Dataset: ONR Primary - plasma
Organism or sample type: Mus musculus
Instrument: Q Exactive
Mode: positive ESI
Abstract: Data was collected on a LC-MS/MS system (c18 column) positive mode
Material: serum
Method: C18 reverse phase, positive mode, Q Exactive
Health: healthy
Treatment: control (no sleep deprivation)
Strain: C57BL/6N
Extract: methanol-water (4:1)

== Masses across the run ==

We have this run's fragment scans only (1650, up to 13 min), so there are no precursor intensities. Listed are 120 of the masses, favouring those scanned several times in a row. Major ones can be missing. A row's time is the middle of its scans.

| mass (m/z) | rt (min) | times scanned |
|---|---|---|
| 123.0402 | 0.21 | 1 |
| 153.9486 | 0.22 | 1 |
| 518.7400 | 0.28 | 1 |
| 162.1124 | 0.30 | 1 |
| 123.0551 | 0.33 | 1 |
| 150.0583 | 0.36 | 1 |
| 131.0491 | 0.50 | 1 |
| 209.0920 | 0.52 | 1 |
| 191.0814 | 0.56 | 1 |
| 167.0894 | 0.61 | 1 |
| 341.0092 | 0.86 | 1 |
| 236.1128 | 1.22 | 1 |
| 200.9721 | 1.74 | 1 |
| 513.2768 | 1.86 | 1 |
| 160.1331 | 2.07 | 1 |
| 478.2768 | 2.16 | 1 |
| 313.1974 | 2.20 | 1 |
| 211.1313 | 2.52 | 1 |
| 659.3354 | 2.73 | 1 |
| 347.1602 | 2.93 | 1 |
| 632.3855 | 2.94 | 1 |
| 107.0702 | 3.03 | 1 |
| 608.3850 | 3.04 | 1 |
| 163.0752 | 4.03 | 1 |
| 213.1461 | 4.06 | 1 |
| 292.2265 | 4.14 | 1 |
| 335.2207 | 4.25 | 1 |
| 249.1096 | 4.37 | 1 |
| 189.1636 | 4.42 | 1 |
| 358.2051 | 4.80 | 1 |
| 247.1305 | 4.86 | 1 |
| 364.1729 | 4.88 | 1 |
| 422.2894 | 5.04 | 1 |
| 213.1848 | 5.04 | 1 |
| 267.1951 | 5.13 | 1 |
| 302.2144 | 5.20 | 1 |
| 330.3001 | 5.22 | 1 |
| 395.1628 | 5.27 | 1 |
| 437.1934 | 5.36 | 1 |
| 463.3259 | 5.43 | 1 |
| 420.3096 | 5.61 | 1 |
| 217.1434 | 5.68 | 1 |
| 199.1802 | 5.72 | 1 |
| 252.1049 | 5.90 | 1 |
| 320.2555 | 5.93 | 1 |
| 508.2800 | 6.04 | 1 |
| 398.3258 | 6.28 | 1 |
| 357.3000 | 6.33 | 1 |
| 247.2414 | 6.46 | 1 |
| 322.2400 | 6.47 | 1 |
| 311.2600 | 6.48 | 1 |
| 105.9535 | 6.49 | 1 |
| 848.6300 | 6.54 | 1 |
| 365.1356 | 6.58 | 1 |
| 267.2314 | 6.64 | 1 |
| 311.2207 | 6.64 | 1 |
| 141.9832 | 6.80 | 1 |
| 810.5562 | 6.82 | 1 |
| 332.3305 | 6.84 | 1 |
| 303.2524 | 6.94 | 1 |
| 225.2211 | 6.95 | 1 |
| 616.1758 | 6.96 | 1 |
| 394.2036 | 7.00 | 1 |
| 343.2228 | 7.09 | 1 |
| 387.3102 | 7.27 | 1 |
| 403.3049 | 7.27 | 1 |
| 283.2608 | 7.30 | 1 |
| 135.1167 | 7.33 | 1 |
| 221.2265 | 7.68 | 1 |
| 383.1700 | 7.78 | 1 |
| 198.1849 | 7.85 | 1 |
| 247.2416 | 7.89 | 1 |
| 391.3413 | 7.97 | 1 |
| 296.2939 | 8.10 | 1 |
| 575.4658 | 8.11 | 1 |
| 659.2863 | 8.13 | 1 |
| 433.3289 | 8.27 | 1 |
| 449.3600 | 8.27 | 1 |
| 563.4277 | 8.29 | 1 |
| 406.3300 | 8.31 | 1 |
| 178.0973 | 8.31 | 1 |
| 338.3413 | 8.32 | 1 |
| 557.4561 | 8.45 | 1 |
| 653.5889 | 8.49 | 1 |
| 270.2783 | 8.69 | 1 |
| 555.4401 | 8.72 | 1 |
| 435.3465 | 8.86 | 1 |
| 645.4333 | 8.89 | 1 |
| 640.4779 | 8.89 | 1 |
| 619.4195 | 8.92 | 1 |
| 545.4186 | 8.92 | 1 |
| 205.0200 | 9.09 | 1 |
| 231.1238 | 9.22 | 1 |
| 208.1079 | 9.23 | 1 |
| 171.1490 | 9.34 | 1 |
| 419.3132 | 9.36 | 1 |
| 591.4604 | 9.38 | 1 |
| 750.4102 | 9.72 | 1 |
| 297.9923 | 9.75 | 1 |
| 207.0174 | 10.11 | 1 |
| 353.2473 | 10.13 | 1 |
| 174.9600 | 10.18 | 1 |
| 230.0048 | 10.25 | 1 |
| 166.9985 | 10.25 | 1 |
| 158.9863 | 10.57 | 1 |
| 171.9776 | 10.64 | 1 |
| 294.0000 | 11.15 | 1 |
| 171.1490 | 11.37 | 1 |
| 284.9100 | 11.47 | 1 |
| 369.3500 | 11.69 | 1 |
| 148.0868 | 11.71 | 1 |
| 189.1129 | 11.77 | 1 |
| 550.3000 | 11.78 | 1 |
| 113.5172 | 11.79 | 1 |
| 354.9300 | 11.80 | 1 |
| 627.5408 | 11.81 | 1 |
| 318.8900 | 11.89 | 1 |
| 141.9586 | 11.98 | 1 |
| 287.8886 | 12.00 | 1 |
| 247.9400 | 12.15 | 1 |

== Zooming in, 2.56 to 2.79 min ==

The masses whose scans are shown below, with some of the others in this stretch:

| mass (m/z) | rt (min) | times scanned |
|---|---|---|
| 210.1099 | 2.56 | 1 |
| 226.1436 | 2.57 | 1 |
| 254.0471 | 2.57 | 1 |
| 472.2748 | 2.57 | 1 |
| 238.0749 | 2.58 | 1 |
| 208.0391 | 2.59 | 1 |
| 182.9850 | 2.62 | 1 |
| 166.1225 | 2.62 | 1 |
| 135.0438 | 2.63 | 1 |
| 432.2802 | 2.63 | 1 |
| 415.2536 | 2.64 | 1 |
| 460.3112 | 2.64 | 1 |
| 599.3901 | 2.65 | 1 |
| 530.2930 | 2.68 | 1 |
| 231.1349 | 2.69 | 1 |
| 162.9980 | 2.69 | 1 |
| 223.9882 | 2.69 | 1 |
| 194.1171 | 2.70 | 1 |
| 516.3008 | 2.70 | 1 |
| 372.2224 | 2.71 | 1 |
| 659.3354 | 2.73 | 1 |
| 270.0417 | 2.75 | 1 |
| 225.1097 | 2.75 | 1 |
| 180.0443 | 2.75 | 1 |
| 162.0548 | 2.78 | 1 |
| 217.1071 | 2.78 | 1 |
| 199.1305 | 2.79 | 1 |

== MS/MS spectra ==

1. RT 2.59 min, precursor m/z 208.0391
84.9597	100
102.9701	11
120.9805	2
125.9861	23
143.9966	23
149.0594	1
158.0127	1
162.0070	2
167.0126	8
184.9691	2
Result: Probably not a sample metabolite as such: calcium adduct ion, CaC7H10N3O2+.

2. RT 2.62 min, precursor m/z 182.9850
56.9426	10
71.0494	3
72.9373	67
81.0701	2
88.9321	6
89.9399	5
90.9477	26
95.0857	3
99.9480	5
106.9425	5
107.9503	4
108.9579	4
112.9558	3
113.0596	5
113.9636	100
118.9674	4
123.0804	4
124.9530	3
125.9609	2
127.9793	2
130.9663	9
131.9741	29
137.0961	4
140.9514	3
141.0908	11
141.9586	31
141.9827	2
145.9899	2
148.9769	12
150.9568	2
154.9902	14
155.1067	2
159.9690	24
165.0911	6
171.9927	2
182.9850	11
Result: Likely inorganic or metal-containing ion.

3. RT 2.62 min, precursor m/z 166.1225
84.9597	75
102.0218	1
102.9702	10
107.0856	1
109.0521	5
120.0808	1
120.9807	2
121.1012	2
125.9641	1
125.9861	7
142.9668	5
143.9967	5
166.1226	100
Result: Ion formula probably C10H16NO+.

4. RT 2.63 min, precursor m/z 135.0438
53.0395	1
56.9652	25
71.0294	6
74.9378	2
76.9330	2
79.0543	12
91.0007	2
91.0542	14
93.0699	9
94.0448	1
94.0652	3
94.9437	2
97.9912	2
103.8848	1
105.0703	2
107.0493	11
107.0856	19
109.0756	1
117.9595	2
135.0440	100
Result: Ion formula C8H7O2+; adduct and structure open.

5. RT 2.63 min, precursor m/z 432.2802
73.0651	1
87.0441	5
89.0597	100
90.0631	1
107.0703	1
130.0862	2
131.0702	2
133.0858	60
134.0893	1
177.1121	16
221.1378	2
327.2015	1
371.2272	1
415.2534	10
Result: Likely Nonaethylene glycol, OCCOCCOCCOCCOCCOCCOCCOCCOCCO (C18H38O10, [M+NH4]+). Likely class: Organooxygen compounds.
Fragment ions: 87.0441 C4H7O2+; 89.0597 C4H9O2+; 133.0858 C6H13O3+; 177.1121 C8H17O4+; 415.2534 C18H39O10+ loss of NH3
Possible structures for C18H38O10 [M+NH4]+ (probability): Nonaethylene glycol, OCCOCCOCCOCCOCCOCCOCCOCCOCCO 88%; something else 12%

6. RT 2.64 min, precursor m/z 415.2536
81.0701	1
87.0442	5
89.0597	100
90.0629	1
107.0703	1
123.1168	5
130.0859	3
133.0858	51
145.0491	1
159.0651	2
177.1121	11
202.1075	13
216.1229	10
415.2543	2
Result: Appears at about the same time as scan 5, and the two masses fit one molecule, C18H38O10, as [M+NH4]+ there and [M+H]+ here. [M+H]+ of C18H38O10: Nonaethylene glycol, OCCOCCOCCOCCOCCOCCOCCOCCOCCO. Likely class: Organooxygen compounds.
Fragment ions: 87.0442 C4H7O2+; 89.0597 C4H9O2+; 123.1168 C9H15+; 133.0858 C6H13O3+; 177.1121 C8H17O4+; 415.2543 precursor
Possible structures for C18H38O10 [M+H]+ (probability): Nonaethylene glycol, OCCOCCOCCOCCOCCOCCOCCOCCOCCO 91%; something else 9%

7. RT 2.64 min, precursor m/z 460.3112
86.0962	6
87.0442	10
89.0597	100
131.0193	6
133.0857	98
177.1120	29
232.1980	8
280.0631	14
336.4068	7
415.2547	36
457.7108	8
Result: [M+NH4]+ of C20H42O10; best candidate, uncertain: PEG-10EO, CCOCCOCCOCCOCCOCCOCCOCCOCCOCCO. Likely class: Organooxygen compounds.
Fragment ions: 87.0442 C4H7O2+; 89.0597 C4H9O2+; 133.0857 C6H13O3+; 177.1120 C8H17O4+; 415.2547 C18H39O10+ loss of C2H7N
Possible structures for C20H42O10 [M+NH4]+ (probability): PEG-10EO, CCOCCOCCOCCOCCOCCOCCOCCOCCOCCO 52%; something else 48%

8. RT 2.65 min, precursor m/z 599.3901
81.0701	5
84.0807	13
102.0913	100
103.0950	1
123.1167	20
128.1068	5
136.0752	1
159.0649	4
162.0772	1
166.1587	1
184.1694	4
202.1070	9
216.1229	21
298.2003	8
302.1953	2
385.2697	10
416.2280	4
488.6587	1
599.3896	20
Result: Candidate ion formulas, none certain: C31H55N2O9+, score 0.74. Under C31H55N2O9+: assigned product ions: 385.2697 C20H37N2O5+, 298.2003 C16H28NO4+, 216.1229 C10H18NO4+, 202.1070 C9H16NO4+, 159.0649 C7H11O4+, 128.1068 C7H14NO+, 123.1167 C9H15+, 102.0913 C5H12NO+, 84.0807 C5H10N+, 81.0701 C6H9+.

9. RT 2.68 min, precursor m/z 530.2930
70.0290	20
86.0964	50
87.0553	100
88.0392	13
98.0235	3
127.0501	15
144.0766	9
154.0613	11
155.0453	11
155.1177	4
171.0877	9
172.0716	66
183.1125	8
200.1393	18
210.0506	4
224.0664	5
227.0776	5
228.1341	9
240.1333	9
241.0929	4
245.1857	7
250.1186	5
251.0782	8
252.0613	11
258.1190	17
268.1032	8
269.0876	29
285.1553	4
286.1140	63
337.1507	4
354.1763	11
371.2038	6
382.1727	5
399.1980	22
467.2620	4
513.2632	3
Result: C22H40N7O8+; most likely C22H39N7O8 as [M+H]+. No structure assigned. Likely class: Polypeptides.
Fragment ions: 70.0290 C3H4NO+; 86.0964 C5H12N+; 87.0553 C3H7N2O+; 88.0392 C3H6NO2+; 127.0501 C5H7N2O2+; 144.0766 C5H10N3O2+; 154.0613 C6H8N3O2+; 155.0453 C6H7N2O3+; 155.1177 C8H15N2O+; 171.0877 C6H11N4O2+; 172.0716 C6H10N3O3+; 183.1125 C9H15N2O2+; 200.1393 C9H18N3O2+; 210.0506 C8H8N3O4+; 224.0664 C9H10N3O4+; 227.0776 C8H11N4O4+; 228.1341 C10H18N3O3+; 240.1333 C11H18N3O3+; 245.1857 C12H25N2O3+; 250.1186 C12H16N3O3+; 251.0782 C10H11N4O4+; 252.0613 C10H10N3O5+; 269.0876 C10H13N4O5+; 286.1140 C10H16N5O5+; 354.1763 C15H24N5O5+; 371.2038 C15H27N6O5+; 382.1727 C16H24N5O6+; 399.1980 C16H27N6O6+; 467.2620 C21H35N6O6+ loss of CH5NO2

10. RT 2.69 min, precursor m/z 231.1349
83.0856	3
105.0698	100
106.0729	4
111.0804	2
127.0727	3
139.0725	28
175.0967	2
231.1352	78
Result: [M+H]+ of C11H14N6; best candidate, uncertain: 2-N-[(2-methylphenyl)methyl]-1,3,5-triazine-2,4,6-triamine, Cc1ccccc1CNc1nc(N)nc(N)n1.
Possible structures for C11H14N6 [M+H]+ (probability): 2-N-[(2-methylphenyl)methyl]-1,3,5-triazine-2,4,6-triamine, Cc1ccccc1CNc1nc(N)nc(N)n1 51%; 2-N-[(4-methylphenyl)methyl]-1,3,5-triazine-2,4,6-triamine, Cc1ccc(CNc2nc(N)nc(N)n2)cc1 4%; something else 45%

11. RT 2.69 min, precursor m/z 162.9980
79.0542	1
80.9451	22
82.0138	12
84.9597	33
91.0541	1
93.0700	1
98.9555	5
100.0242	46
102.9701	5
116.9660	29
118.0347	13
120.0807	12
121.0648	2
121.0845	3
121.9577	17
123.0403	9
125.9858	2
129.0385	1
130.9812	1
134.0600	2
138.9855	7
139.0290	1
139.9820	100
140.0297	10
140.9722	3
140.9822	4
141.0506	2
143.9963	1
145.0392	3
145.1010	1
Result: Likely inorganic or metal-containing ion.

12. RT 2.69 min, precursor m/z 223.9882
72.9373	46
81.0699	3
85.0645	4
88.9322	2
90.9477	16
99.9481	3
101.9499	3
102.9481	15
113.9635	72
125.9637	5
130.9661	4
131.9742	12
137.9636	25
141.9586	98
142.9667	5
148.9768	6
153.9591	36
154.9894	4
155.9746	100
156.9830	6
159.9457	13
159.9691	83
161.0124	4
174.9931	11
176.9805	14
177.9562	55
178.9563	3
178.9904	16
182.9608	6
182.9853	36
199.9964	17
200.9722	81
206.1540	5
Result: Likely inorganic or metal-containing ion.

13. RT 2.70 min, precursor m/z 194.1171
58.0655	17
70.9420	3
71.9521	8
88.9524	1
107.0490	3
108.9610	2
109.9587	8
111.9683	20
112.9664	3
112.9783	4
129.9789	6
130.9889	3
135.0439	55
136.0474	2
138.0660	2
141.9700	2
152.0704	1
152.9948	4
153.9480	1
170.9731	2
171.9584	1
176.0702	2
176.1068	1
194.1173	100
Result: C11H16NO2+; most likely C11H16NO2 as [M]+. No structure assigned.
Fragment ions: 58.0655 C3H8N+; 107.0490 C7H7O+ loss of C4H9NO; 135.0439 C8H7O2+ loss of C3H9N; 194.1173 precursor
Possible structures for C11H16NO2 [M]+ (probability): (4-carboxyphenyl)methyl-trimethylazanium, C[N+](C)(C)Cc1ccc(C(=O)O)cc1 48%; (3-carboxyphenyl)methyl-trimethylazanium, C[N+](C)(C)Cc1cccc(C(=O)O)c1 3%; something else 49%

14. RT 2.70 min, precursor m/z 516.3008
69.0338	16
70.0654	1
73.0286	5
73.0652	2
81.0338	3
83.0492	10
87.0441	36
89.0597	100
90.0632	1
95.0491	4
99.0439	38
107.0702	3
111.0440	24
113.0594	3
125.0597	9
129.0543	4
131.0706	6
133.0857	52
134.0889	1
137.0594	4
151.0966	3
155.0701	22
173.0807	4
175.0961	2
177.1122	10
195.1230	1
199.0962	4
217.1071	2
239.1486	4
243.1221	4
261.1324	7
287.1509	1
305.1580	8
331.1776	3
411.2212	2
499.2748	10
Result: Ion formula probably C22H46NO12+.
Fragment ions: 69.0338 C4H5O+; 73.0286 C3H5O2+; 83.0492 C5H7O+; 87.0441 C4H7O2+; 89.0597 C4H9O2+; 95.0491 C6H7O+; 99.0439 C5H7O2+; 111.0440 C6H7O2+; 125.0597 C7H9O2+; 131.0706 C6H11O3+; 133.0857 C6H13O3+; 155.0701 C8H11O3+; 173.0807 C8H13O4+; 177.1122 C8H17O4+; 261.1324 C12H21O6+; 499.2748 C22H43O12+ loss of NH3
Possible structures for C22H42O12 [M+NH4]+ (probability): OCCOCCOCCOCCOC1COC2C(OCCOCCOCCOCCO)COC12 28%; O=C(CCCCC(=O)OCCOCCOCCOCCO)OCCOCCOCCOCCO 6%; OCCOCCOCCOCCOCCOC1COC2C(OCCOCCOCCO)COC12 (in silico) 3%; something else 63%

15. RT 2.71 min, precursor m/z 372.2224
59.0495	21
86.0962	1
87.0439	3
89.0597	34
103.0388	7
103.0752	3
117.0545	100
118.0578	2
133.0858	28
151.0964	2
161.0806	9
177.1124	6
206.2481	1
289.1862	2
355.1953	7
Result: Likely COC(=O)COCCOCCOCCOCCOCCOCCO (C15H30O9, [M+NH4]+). Likely class: Carboxylic acids and derivatives.
Fragment ions: 59.0495 C3H7O+; 89.0597 C4H9O2+; 103.0388 C4H7O3+; 117.0545 C5H9O3+; 133.0858 C6H13O3+; 161.0806 C7H13O4+; 177.1124 C8H17O4+; 355.1953 C15H31O9+ loss of NH3
Possible structures for C15H30O9 [M+NH4]+ (probability): COC(=O)COCCOCCOCCOCCOCCOCCO 73%; O=C(O)CCOCCOCCOCCOCCOCCOCCO 5%; something else 22%

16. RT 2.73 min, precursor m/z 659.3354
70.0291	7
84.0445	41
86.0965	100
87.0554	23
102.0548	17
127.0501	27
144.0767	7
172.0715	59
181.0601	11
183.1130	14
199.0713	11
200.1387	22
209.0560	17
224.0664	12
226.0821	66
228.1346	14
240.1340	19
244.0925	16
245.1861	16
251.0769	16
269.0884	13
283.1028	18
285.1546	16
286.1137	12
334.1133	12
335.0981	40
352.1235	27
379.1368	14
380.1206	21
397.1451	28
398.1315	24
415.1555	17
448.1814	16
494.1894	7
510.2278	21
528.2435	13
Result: C27H47N8O11+; most likely C27H46N8O11 as [M+H]+. No structure assigned. Likely class: Carboxylic acids and derivatives.
Fragment ions: 70.0291 C3H4NO+; 84.0445 C4H6NO+; 86.0965 C5H12N+; 87.0554 C3H7N2O+; 102.0548 C4H8NO2+; 127.0501 C5H7N2O2+; 144.0767 C5H10N3O2+; 172.0715 C6H10N3O3+; 181.0601 C8H9N2O3+; 183.1130 C9H15N2O2+; 199.0713 C8H11N2O4+; 200.1387 C9H18N3O2+; 224.0664 C9H10N3O4+; 226.0821 C9H12N3O4+; 228.1346 C10H18N3O3+; 240.1340 C11H18N3O3+; 244.0925 C9H14N3O5+; 245.1861 C12H25N2O3+; 352.1235 C13H22NO10+; 379.1368 C15H19N6O6+; 380.1206 C15H18N5O7+; 415.1555 C15H23N6O8+; 448.1814 C19H30NO11+; 510.2278 C18H34N6O11+•

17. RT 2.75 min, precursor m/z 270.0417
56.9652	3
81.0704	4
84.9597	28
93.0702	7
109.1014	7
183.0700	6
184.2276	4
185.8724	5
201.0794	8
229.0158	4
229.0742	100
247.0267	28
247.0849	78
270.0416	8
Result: Low-mass fragments fit 93.0702 C7H9+.

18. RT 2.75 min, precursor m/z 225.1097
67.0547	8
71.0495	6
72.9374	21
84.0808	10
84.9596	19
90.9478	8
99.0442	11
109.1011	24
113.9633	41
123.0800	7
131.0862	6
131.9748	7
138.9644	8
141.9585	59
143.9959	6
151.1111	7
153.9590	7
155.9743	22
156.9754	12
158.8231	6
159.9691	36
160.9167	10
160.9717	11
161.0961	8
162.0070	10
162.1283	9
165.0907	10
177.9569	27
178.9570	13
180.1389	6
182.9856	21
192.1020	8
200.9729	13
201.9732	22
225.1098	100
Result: Low-mass fragments fit 123.0800 C8H11O+, 109.1011 C8H13+, 99.0442 C5H7O2+, 84.0808 C5H10N+, 71.0495 C4H7O+, 67.0547 C5H7+. Possible markers: 84.0808 (lysine or pipecolate immonium).

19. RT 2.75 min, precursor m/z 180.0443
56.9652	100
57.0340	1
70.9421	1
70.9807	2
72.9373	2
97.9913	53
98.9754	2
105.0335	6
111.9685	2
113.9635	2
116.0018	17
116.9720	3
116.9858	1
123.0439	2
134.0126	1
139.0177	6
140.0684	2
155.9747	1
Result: Probably not a sample metabolite as such: calcium adduct ion, CaC6H10N3O+.

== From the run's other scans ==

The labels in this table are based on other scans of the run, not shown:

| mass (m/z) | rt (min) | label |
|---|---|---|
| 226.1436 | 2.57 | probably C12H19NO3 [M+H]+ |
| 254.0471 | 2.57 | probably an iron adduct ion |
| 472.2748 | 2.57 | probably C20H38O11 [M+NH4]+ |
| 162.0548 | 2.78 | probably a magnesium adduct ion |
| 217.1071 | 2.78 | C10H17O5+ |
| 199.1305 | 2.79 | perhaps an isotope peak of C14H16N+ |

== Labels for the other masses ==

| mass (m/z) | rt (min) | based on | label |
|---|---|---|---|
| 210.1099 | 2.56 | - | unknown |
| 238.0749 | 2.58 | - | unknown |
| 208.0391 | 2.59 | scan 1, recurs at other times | probably a calcium adduct ion (perhaps background, or a peak's tail) |
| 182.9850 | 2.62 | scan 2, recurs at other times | probably an inorganic or metal-containing ion (perhaps background, or a peak's tail) |
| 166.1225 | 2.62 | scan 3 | tentatively C10H16NO+ |
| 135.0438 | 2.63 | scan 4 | probably C8H7O2+ |
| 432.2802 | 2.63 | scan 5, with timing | probably [M+NH4]+ of the molecule that gives 415.2536 (Nonaethylene glycol), usually a lab contaminant |
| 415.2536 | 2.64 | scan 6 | Nonaethylene glycol, C18H38O10 [M+H]+, usually a lab contaminant |
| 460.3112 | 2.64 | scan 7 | tentatively PEG-10EO, C20H42O10 [M+NH4]+, usually a lab contaminant |
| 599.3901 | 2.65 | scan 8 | unknown |
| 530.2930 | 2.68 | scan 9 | probably C22H39N7O8 [M+H]+ |
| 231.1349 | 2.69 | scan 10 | tentatively 2-N-[(2-methylphenyl)methyl]-1,3,5-triazine-2,4,6-triamine, C11H14N6 [M+H]+ |
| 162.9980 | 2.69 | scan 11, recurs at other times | probably an inorganic or metal-containing ion (perhaps background, or a peak's tail) |
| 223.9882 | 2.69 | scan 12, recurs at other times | probably an inorganic or metal-containing ion (perhaps background, or a peak's tail) |
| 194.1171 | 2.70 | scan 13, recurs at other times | probably C11H16NO2 [M]+ (perhaps background, or a peak's tail) |
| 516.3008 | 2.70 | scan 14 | tentatively C22H46NO12+ |
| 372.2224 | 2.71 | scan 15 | likely COC(=O)COCCOCCOCCOCCOCCOCCO, C15H30O9 [M+NH4]+, usually a lab contaminant |
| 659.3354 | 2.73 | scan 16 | probably C27H46N8O11 [M+H]+ |
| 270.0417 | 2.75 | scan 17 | unknown |
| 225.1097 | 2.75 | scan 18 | unknown |
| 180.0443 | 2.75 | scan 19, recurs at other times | probably a calcium adduct ion (perhaps background, or a peak's tail) |

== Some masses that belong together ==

- At 2.64 min, 2 masses probably come from one molecule, Nonaethylene glycol (C18H38O10), usually a lab contaminant: 415.2536 [M+H]+ and 432.2802 [M+NH4]+.